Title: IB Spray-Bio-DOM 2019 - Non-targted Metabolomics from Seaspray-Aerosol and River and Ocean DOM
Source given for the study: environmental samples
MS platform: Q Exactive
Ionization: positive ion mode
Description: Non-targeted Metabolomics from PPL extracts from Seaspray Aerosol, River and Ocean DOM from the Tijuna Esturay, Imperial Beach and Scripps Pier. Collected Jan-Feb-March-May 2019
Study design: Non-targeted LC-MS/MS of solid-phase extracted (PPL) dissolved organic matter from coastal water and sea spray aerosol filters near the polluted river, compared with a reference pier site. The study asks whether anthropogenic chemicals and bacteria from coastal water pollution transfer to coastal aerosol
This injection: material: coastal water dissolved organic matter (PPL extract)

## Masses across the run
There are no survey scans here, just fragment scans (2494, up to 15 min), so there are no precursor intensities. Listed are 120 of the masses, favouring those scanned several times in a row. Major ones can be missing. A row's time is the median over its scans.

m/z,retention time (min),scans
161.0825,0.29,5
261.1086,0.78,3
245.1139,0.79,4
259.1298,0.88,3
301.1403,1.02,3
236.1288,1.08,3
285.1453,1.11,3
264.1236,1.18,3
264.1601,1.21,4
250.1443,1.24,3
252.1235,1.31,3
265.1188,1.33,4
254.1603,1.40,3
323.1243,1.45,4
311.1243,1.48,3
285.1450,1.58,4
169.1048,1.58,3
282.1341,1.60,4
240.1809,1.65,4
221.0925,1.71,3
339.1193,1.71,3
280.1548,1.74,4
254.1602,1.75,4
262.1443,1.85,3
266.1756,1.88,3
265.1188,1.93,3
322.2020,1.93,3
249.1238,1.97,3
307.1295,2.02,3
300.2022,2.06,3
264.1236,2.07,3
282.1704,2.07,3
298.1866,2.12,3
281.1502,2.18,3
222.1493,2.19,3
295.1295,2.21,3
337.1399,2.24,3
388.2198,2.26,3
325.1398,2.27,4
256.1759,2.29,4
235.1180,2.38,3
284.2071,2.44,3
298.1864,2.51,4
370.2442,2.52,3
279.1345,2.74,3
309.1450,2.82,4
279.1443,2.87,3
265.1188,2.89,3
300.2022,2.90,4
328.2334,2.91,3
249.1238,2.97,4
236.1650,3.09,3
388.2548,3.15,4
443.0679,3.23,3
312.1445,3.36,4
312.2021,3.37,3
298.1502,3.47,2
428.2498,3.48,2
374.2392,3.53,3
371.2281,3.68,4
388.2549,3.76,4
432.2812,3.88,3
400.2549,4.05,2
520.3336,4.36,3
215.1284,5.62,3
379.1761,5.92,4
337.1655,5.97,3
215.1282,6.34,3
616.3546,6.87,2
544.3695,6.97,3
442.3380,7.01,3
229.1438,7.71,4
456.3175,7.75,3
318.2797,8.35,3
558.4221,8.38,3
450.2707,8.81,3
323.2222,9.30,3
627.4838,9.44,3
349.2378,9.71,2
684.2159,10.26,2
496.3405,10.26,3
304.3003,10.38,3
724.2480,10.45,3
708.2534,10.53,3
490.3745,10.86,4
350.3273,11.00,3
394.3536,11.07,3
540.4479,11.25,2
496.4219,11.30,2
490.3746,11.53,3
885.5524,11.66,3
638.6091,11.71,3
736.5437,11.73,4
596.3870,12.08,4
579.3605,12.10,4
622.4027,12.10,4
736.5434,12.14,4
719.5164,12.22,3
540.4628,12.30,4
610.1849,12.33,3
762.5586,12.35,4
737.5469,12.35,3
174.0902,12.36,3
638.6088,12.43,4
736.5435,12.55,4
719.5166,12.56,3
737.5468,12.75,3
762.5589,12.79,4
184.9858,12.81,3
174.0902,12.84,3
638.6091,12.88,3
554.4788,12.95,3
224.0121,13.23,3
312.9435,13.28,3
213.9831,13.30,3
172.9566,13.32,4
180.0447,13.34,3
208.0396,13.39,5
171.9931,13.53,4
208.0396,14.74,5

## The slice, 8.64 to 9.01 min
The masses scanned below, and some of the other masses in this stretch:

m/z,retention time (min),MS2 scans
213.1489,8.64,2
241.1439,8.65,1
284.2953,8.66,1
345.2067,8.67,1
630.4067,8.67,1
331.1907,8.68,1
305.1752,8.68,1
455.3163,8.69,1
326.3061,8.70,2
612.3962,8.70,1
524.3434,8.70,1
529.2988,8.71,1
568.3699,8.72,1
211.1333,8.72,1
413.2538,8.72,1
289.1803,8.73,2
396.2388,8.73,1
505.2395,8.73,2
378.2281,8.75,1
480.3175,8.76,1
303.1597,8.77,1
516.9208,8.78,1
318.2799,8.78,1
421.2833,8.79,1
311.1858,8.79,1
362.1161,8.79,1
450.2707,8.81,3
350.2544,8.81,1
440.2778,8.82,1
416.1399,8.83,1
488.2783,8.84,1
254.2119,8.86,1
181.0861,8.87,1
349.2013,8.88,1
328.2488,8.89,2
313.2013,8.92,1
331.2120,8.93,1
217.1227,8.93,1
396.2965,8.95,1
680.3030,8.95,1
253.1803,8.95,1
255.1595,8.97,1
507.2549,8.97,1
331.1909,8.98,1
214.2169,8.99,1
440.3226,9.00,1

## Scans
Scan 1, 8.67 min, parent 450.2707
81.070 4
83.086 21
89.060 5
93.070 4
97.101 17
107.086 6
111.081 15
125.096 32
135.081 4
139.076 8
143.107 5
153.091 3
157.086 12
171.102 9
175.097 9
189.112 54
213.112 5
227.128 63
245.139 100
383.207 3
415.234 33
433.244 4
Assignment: Ion formula probably C21H40NO9+.
Peak assignments:
81.070: C6H9+
83.086: C6H11+
89.060: C4H9O2+
93.070: C7H9+
97.101: C7H13+
107.086: C8H11+
111.081: C7H11O+
125.096: C8H13O+
139.076: C8H11O2+
143.107: C8H15O2+
157.086: C8H13O3+
171.102: C9H15O3+
175.097: C8H15O4+
189.112: C9H17O4+
213.112: C11H17O4+
227.128: C12H19O4+
245.139: C12H21O5+
415.234: C21H35O8+ loss of H2O + NH3

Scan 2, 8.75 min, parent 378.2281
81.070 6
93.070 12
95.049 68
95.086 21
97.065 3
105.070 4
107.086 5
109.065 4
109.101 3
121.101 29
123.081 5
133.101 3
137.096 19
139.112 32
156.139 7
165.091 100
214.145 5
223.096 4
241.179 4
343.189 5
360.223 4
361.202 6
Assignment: Ion formula C21H32NO5+; adduct and structure open.
Peak assignments:
81.070: C6H9+
93.070: C7H9+
95.049: C6H7O+
95.086: C7H11+
107.086: C8H11+
121.101: C9H13+
123.081: C8H11O+
137.096: C9H13O+
139.112: C9H15O+
156.139: C9H18NO+
165.091: C10H13O2+
214.145: C11H20NO3+
223.096: C12H15O4+
241.179: C14H25O3+
361.202: C21H29O5+ loss of NH3

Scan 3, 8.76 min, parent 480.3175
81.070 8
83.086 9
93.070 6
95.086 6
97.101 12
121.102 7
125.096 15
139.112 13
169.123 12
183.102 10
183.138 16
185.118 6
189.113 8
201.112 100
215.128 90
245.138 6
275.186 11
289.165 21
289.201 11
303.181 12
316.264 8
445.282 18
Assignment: Ion C23H46NO9+, likely [M+NH4]+ of C23H42O9; structure open.
Peak assignments:
81.070: C6H9+
83.086: C6H11+
93.070: C7H9+
95.086: C7H11+
97.101: C7H13+
121.102: C9H13+
125.096: C8H13O+
139.112: C9H15O+
169.123: C10H17O2+
183.102: C10H15O3+
183.138: C11H19O2+
185.118: C10H17O3+
189.113: C9H17O4+
201.112: C10H17O4+
215.128: C11H19O4+
245.138: C12H21O5+
275.186: C14H27O5+
289.165: C14H25O6+
289.201: C15H29O5+
303.181: C15H27O6+
316.264: C21H34NO+

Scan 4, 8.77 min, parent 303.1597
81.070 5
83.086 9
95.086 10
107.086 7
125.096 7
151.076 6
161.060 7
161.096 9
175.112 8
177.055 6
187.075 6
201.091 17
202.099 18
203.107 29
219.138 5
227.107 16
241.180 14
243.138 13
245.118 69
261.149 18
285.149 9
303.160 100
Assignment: Ion formula C18H23O4+; adduct and structure open.
Peak assignments:
81.070: C6H9+
83.086: C6H11+
95.086: C7H11+
107.086: C8H11+
125.096: C8H13O+
151.076: C9H11O2+
161.060: C10H9O2+
161.096: C11H13O+
175.112: C12H15O+
177.055: C10H9O3+
187.075: C12H11O2+
201.091: C13H13O2+
202.099: C13H14O2+•
203.107: C13H15O2+
219.138: C14H19O2+ loss of C4H4O2
227.107: C15H15O2+ loss of C3H8O2
243.138: C16H19O2+ loss of C2H4O2
245.118: C15H17O3+ loss of C3H6O
261.149: C16H21O3+ loss of C2H2O
285.149: C18H21O3+ loss of H2O
303.160: C18H23O4+ (precursor)

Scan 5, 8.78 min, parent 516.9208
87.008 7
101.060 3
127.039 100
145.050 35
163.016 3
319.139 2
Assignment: Small ions: 145.050 C6H9O4+, 127.039 C6H7O3+, 87.008 C3H3O3+.

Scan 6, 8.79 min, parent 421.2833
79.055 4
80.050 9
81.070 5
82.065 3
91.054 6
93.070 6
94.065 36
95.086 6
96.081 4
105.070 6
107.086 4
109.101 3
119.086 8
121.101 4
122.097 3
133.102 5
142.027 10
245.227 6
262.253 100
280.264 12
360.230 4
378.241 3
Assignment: Ion C20H42N2O5P+, likely [M+H]+ of C20H41N2O5P; structure open. Likely class: Organic phosphoric acids and derivatives.
Peak assignments:
80.050: C5H6N+
81.070: C6H9+
91.054: C7H7+
93.070: C7H9+
94.065: C6H8N+
95.086: C7H11+
96.081: C6H10N+
105.070: C8H9+
107.086: C8H11+
119.086: C9H11+
121.101: C9H13+
142.027: C2H9NO4P+
245.227: C18H29+
262.253: C18H32N+
280.264: C18H34NO+
Ranked candidates for C20H41N2O5P [M+H]+:
CCCCCCCCCC=CCCC=CC(O)C(N)COP(=O)(O)OCCN (in silico) (0.16)
not listed (0.84)

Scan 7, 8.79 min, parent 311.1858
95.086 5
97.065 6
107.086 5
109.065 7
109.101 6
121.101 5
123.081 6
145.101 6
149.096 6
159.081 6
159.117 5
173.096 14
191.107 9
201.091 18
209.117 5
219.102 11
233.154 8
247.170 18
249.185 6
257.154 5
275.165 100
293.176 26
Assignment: Ion C17H27O5+, likely [M+H]+ of C17H26O5; structure open.
Peak assignments:
95.086: C7H11+
97.065: C6H9O+
107.086: C8H11+
109.065: C7H9O+
109.101: C8H13+
121.101: C9H13+
123.081: C8H11O+
145.101: C11H13+
149.096: C10H13O+
159.081: C11H11O+
159.117: C12H15+
191.107: C12H15O2+
209.117: C12H17O3+
233.154: C15H21O2+ loss of C2H6O3
247.170: C16H23O2+ loss of CH2O2 + H2O
249.185: C16H25O2+ loss of CH2O3
257.154: C17H21O2+ loss of 3 H2O
275.165: C17H23O3+ loss of 2 H2O
293.176: C17H25O4+ loss of H2O

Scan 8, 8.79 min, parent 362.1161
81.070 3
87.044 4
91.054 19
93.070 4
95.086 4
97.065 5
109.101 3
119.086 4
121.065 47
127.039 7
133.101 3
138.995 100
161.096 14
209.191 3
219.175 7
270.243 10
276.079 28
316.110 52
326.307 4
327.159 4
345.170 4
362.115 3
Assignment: Formula C19H20ClNO4, ion [M+H]+. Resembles bezafibrate (CC(C)(Oc1ccc(CCNC(=O)c2ccc(Cl)cc2)cc1)C(=O)O) but not peak for peak; possibly an isomer. Belongs to Benzenoids / Benzene and substituted derivatives.
Peak assignments:
87.044: C4H7O2+
121.065: C8H9O+
138.995: C7H4ClO+
161.096: C11H13O+
276.079: C15H15ClNO2+ loss of C4H6O2
316.110: C18H19ClNO2+ loss of CH2O2
362.115: C19H21ClNO4+ (precursor)

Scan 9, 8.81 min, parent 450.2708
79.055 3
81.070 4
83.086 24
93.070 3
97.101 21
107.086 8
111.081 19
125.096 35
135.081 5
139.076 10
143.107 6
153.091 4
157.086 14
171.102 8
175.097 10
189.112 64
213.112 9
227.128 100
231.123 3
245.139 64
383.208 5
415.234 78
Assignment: Ion formula probably C21H40NO9+.
Peak assignments:
83.086: C6H11+
97.101: C7H13+
107.086: C8H11+
111.081: C7H11O+
125.096: C8H13O+
135.081: C9H11O+
139.076: C8H11O2+
143.107: C8H15O2+
153.091: C9H13O2+
157.086: C8H13O3+
171.102: C9H15O3+
175.097: C8H15O4+
189.112: C9H17O4+
213.112: C11H17O4+
227.128: C12H19O4+
245.139: C12H21O5+
383.208: C20H31O7+
415.234: C21H35O8+ loss of H2O + NH3

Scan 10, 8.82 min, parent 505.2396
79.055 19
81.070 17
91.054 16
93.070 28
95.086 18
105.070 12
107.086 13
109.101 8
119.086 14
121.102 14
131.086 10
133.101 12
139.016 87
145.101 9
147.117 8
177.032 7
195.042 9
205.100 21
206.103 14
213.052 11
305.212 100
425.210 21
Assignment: Small ions: 147.117 C11H15+, 145.101 C11H13+, 131.086 C10H11+, 121.102 C9H13+, 119.086 C9H11+, 109.101 C8H13+, 107.086 C8H11+, 105.070 C8H9+, 95.086 C7H11+, 93.070 C7H9+, 91.054 C7H7+, 81.070 C6H9+, 79.055 C6H7+.

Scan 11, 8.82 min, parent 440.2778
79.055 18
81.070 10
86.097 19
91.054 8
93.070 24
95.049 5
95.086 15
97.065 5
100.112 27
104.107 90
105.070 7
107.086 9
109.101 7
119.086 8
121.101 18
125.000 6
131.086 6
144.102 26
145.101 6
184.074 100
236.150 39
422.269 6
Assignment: LPC 12:0, C20H42NO7P, [M+H]+; lysophosphatidylcholine by its class-specific fragments. Branching and the place of the chain on the backbone are not determined.
Peak assignments:
79.055: C6H7+
81.070: C6H9+
86.097: C5H12N+
91.054: C7H7+
93.070: C7H9+
95.049: C6H7O+
95.086: C7H11+
97.065: C6H9O+
100.112: C6H14N+
104.107: C5H14NO+
105.070: C8H9+
107.086: C8H11+
109.101: C8H13+
119.086: C9H11+
121.101: C9H13+
125.000: C2H6O4P+
131.086: C10H11+
144.102: C7H14NO2+
145.101: C11H13+
184.074: C5H15NO4P+

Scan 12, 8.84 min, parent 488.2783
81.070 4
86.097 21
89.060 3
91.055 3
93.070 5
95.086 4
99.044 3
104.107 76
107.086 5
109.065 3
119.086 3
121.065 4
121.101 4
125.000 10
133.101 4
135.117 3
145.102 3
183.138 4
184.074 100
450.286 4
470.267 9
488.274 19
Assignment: LPC 16:4, C24H42NO7P, [M+H]+; lysophosphatidylcholine by its class-specific fragments.
Peak assignments:
81.070: C6H9+
86.097: C5H12N+
93.070: C7H9+
95.086: C7H11+
104.107: C5H14NO+
107.086: C8H11+
125.000: C2H6O4P+
183.138: C11H19O2+
184.074: C5H15NO4P+
470.267: C24H41NO6P+ loss of H2O
488.274: C24H43NO7P+ (precursor)

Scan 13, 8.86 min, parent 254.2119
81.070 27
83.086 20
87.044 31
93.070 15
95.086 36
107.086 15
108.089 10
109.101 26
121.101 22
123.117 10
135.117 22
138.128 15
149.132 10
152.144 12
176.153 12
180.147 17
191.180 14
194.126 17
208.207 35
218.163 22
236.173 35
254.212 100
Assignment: Ion formula C15H28NO2+; adduct and structure open.
Peak assignments:
81.070: C6H9+
83.086: C6H11+
87.044: C4H7O2+
93.070: C7H9+
95.086: C7H11+
107.086: C8H11+
109.101: C8H13+
121.101: C9H13+
123.117: C9H15+
135.117: C10H15+
138.128: C9H16N+
149.132: C11H17+
152.144: C10H18N+
191.180: C14H23+ loss of CH5NO2
208.207: C14H26N+ loss of CH2O2
254.212: C15H28NO2+ (precursor)

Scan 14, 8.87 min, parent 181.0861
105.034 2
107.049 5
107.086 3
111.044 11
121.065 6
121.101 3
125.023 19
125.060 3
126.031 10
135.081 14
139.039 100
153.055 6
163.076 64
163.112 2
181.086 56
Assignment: Ion C10H13O3+, likely [M+H]+ of C10H12O3; structure open.
Peak assignments:
107.049: C7H7O+ loss of C3H6O2
111.044: C6H7O2+ loss of C4H6O
121.065: C8H9O+ loss of C2H4O2
125.023: C6H5O3+ loss of C4H8
126.031: C6H6O3+•
135.081: C9H11O+ loss of CH2O2
139.039: C7H7O3+ loss of C3H6
153.055: C8H9O3+ loss of C2H4
163.076: C10H11O2+ loss of H2O
181.086: C10H13O3+ (precursor)

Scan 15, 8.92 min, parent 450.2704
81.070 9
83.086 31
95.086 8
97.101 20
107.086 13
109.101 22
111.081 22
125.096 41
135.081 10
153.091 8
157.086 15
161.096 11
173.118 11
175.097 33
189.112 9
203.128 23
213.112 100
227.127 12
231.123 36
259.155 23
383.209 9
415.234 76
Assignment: Ion C21H40NO9+, likely [M+NH4]+ of C21H36O9; structure open.
Peak assignments:
81.070: C6H9+
83.086: C6H11+
95.086: C7H11+
97.101: C7H13+
107.086: C8H11+
109.101: C8H13+
111.081: C7H11O+
125.096: C8H13O+
135.081: C9H11O+
153.091: C9H13O2+
157.086: C8H13O3+
161.096: C11H13O+
173.118: C9H17O3+
175.097: C8H15O4+
189.112: C9H17O4+
203.128: C10H19O4+
213.112: C11H17O4+
231.123: C11H19O5+
259.155: C13H23O5+
415.234: C21H35O8+ loss of H2O + NH3

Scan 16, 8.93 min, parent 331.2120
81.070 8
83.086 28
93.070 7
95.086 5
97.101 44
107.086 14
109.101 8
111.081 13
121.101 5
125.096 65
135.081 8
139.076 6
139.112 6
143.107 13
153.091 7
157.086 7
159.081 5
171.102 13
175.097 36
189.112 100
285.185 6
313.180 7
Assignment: Ion C17H31O6+, likely [M+H]+ of C17H30O6; structure open.
Peak assignments:
81.070: C6H9+
83.086: C6H11+
93.070: C7H9+
95.086: C7H11+
97.101: C7H13+
107.086: C8H11+
109.101: C8H13+
111.081: C7H11O+
121.101: C9H13+
125.096: C8H13O+
135.081: C9H11O+
139.076: C8H11O2+
139.112: C9H15O+
143.107: C8H15O2+
153.091: C9H13O2+
157.086: C8H13O3+
159.081: C11H11O+
171.102: C9H15O3+
175.097: C8H15O4+
189.112: C9H17O4+

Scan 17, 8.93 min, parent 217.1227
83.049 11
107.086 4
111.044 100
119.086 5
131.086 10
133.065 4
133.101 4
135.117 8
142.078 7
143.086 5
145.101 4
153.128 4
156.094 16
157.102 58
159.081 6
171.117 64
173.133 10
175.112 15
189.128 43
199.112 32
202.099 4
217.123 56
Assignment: Ion formula C14H17O2+; adduct and structure open.
Peak assignments:
83.049: C5H7O+
111.044: C6H7O2+
119.086: C9H11+ loss of C5H6O2
131.086: C10H11+ loss of C4H6O2
135.117: C10H15+ loss of C4H2O2
143.086: C11H11+ loss of C3H6O2
156.094: C12H12+•
157.102: C12H13+ loss of C2H4O2
159.081: C11H11O+ loss of C3H6O
171.117: C13H15+ loss of CH2O2
173.133: C13H17+ loss of CO2
175.112: C12H15O+ loss of C2H2O
189.128: C13H17O+ loss of CO
199.112: C14H15O+ loss of H2O
217.123: C14H17O2+ (precursor)

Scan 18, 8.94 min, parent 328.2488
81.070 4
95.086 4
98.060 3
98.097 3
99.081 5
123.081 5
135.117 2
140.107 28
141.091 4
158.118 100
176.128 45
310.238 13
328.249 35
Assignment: C18H33NO4, [M+H]+: CC(C)CC1NC(=O)CCCCCCCC(C)OC(=O)CC1O or an isomer (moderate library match).
Peak assignments:
123.081: C8H11O+
135.117: C10H15+
140.107: C8H14NO+
158.118: C8H16NO2+
176.128: C8H18NO3+
310.238: C18H32NO3+ loss of H2O
328.249: C18H34NO4+ (precursor)

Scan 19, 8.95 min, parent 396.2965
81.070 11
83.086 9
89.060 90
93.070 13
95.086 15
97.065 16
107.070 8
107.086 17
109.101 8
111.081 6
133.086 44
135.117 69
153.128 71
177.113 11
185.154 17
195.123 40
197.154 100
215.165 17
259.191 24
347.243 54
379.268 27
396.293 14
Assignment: Ion C19H42NO7+, likely [M+NH4]+ of C19H38O7; structure open.
Peak assignments:
81.070: C6H9+
83.086: C6H11+
89.060: C4H9O2+
93.070: C7H9+
95.086: C7H11+
97.065: C6H9O+
107.070: C4H11O3+
107.086: C8H11+
109.101: C8H13+
111.081: C7H11O+
135.117: C10H15+
153.128: C10H17O+
177.113: C8H17O4+
185.154: C11H21O2+
195.123: C8H19O5+
197.154: C12H21O2+
215.165: C12H23O3+
347.243: C18H35O6+
396.293: C19H42NO7+ (precursor)
Ranked candidates for C19H38O7 [M+NH4]+:
COC(=O)CCCCCCCCCOCCOCCOCCOCCO (in silico) (0.10)
not listed (0.90)

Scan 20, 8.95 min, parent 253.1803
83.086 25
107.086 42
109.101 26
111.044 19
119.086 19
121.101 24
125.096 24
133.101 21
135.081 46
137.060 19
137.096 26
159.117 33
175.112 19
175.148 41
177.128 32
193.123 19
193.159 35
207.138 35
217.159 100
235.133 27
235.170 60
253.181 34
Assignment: Ion formula C15H25O3+; adduct and structure open.
Peak assignments:
83.086: C6H11+
107.086: C8H11+
109.101: C8H13+
111.044: C6H7O2+
119.086: C9H11+
121.101: C9H13+
125.096: C8H13O+
135.081: C9H11O+
137.060: C8H9O2+
137.096: C9H13O+
159.117: C12H15+
175.112: C12H15O+
175.148: C13H19+ loss of C2H6O3
177.128: C12H17O+ loss of C3H8O2
193.123: C12H17O2+ loss of C3H8O
193.159: C13H21O+ loss of C2H4O2
207.138: C13H19O2+ loss of C2H6O
217.159: C15H21O+ loss of 2 H2O
235.170: C15H23O2+ loss of H2O
253.181: C15H25O3+ (precursor)

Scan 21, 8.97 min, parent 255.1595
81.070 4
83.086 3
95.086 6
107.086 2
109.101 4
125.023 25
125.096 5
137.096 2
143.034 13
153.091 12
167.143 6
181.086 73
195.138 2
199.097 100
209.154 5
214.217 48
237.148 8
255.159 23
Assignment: Ion C14H23O4+, likely [M+H]+ of C14H22O4; structure open.
Peak assignments:
81.070: C6H9+
95.086: C7H11+
125.023: C6H5O3+
125.096: C8H13O+
143.034: C6H7O4+
153.091: C9H13O2+
167.143: C11H19O+ loss of C3H4O3
181.086: C10H13O3+ loss of C4H10O
199.097: C10H15O4+ loss of C4H8
209.154: C13H21O2+ loss of CH2O2
237.148: C14H21O3+ loss of H2O
255.159: C14H23O4+ (precursor)

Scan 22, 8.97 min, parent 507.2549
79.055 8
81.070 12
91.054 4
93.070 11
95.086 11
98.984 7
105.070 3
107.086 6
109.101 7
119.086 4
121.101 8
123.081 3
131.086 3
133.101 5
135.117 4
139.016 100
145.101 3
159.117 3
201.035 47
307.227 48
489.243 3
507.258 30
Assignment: Small ions: 121.101 C9H13+, 109.101 C8H13+, 107.086 C8H11+, 95.086 C7H11+, 93.070 C7H9+, 81.070 C6H9+, 79.055 C6H7+.

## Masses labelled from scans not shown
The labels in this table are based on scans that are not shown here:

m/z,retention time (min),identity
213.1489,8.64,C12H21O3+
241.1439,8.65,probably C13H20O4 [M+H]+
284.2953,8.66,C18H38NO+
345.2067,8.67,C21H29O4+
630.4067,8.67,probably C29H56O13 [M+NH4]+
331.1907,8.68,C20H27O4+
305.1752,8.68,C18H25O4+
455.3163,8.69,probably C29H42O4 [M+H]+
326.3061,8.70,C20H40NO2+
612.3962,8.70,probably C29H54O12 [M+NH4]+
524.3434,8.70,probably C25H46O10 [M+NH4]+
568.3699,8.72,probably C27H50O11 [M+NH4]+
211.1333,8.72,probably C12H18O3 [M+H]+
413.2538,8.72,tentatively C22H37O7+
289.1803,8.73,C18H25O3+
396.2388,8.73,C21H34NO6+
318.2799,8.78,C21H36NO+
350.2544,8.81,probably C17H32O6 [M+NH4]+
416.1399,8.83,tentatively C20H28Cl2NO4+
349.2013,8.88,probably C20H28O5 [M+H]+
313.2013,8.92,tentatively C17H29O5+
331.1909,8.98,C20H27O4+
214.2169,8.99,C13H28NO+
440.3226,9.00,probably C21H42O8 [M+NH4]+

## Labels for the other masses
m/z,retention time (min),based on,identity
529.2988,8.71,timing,probably [M+Na]+ of the molecule that gives 524.3434 (C25H46O10)
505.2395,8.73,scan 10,unassigned
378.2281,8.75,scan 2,C21H32NO5+
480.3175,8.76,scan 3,probably C23H42O9 [M+NH4]+
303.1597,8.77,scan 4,C18H23O4+
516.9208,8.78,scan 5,unassigned
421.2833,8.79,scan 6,probably C20H41N2O5P [M+H]+
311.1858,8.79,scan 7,probably C17H26O5 [M+H]+
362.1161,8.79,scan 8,"tentatively bezafibrate or an isomer, C19H20ClNO4 [M+H]+"
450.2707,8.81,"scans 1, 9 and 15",probably C21H36O9 [M+NH4]+
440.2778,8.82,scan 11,"LPC 12:0, C20H42NO7P [M+H]+"
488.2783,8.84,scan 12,"LPC 16:4, C24H42NO7P [M+H]+"
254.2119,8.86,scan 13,C15H28NO2+
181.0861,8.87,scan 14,probably C10H12O3 [M+H]+
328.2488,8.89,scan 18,"tentatively CC(C)CC1NC(=O)CCCCCCCC(C)OC(=O)CC1O or an isomer, C18H33NO4 [M+H]+"
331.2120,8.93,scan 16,probably C17H30O6 [M+H]+
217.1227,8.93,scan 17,C14H17O2+
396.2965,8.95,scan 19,probably C19H38O7 [M+NH4]+
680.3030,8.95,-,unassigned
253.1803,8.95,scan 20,C15H25O3+
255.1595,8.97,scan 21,probably C14H22O4 [M+H]+
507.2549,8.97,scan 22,unassigned

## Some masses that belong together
- At 8.70 min, 2 masses probably come from one molecule, C25H46O10: 524.3434 [M+NH4]+ and 529.2988 [M+Na]+.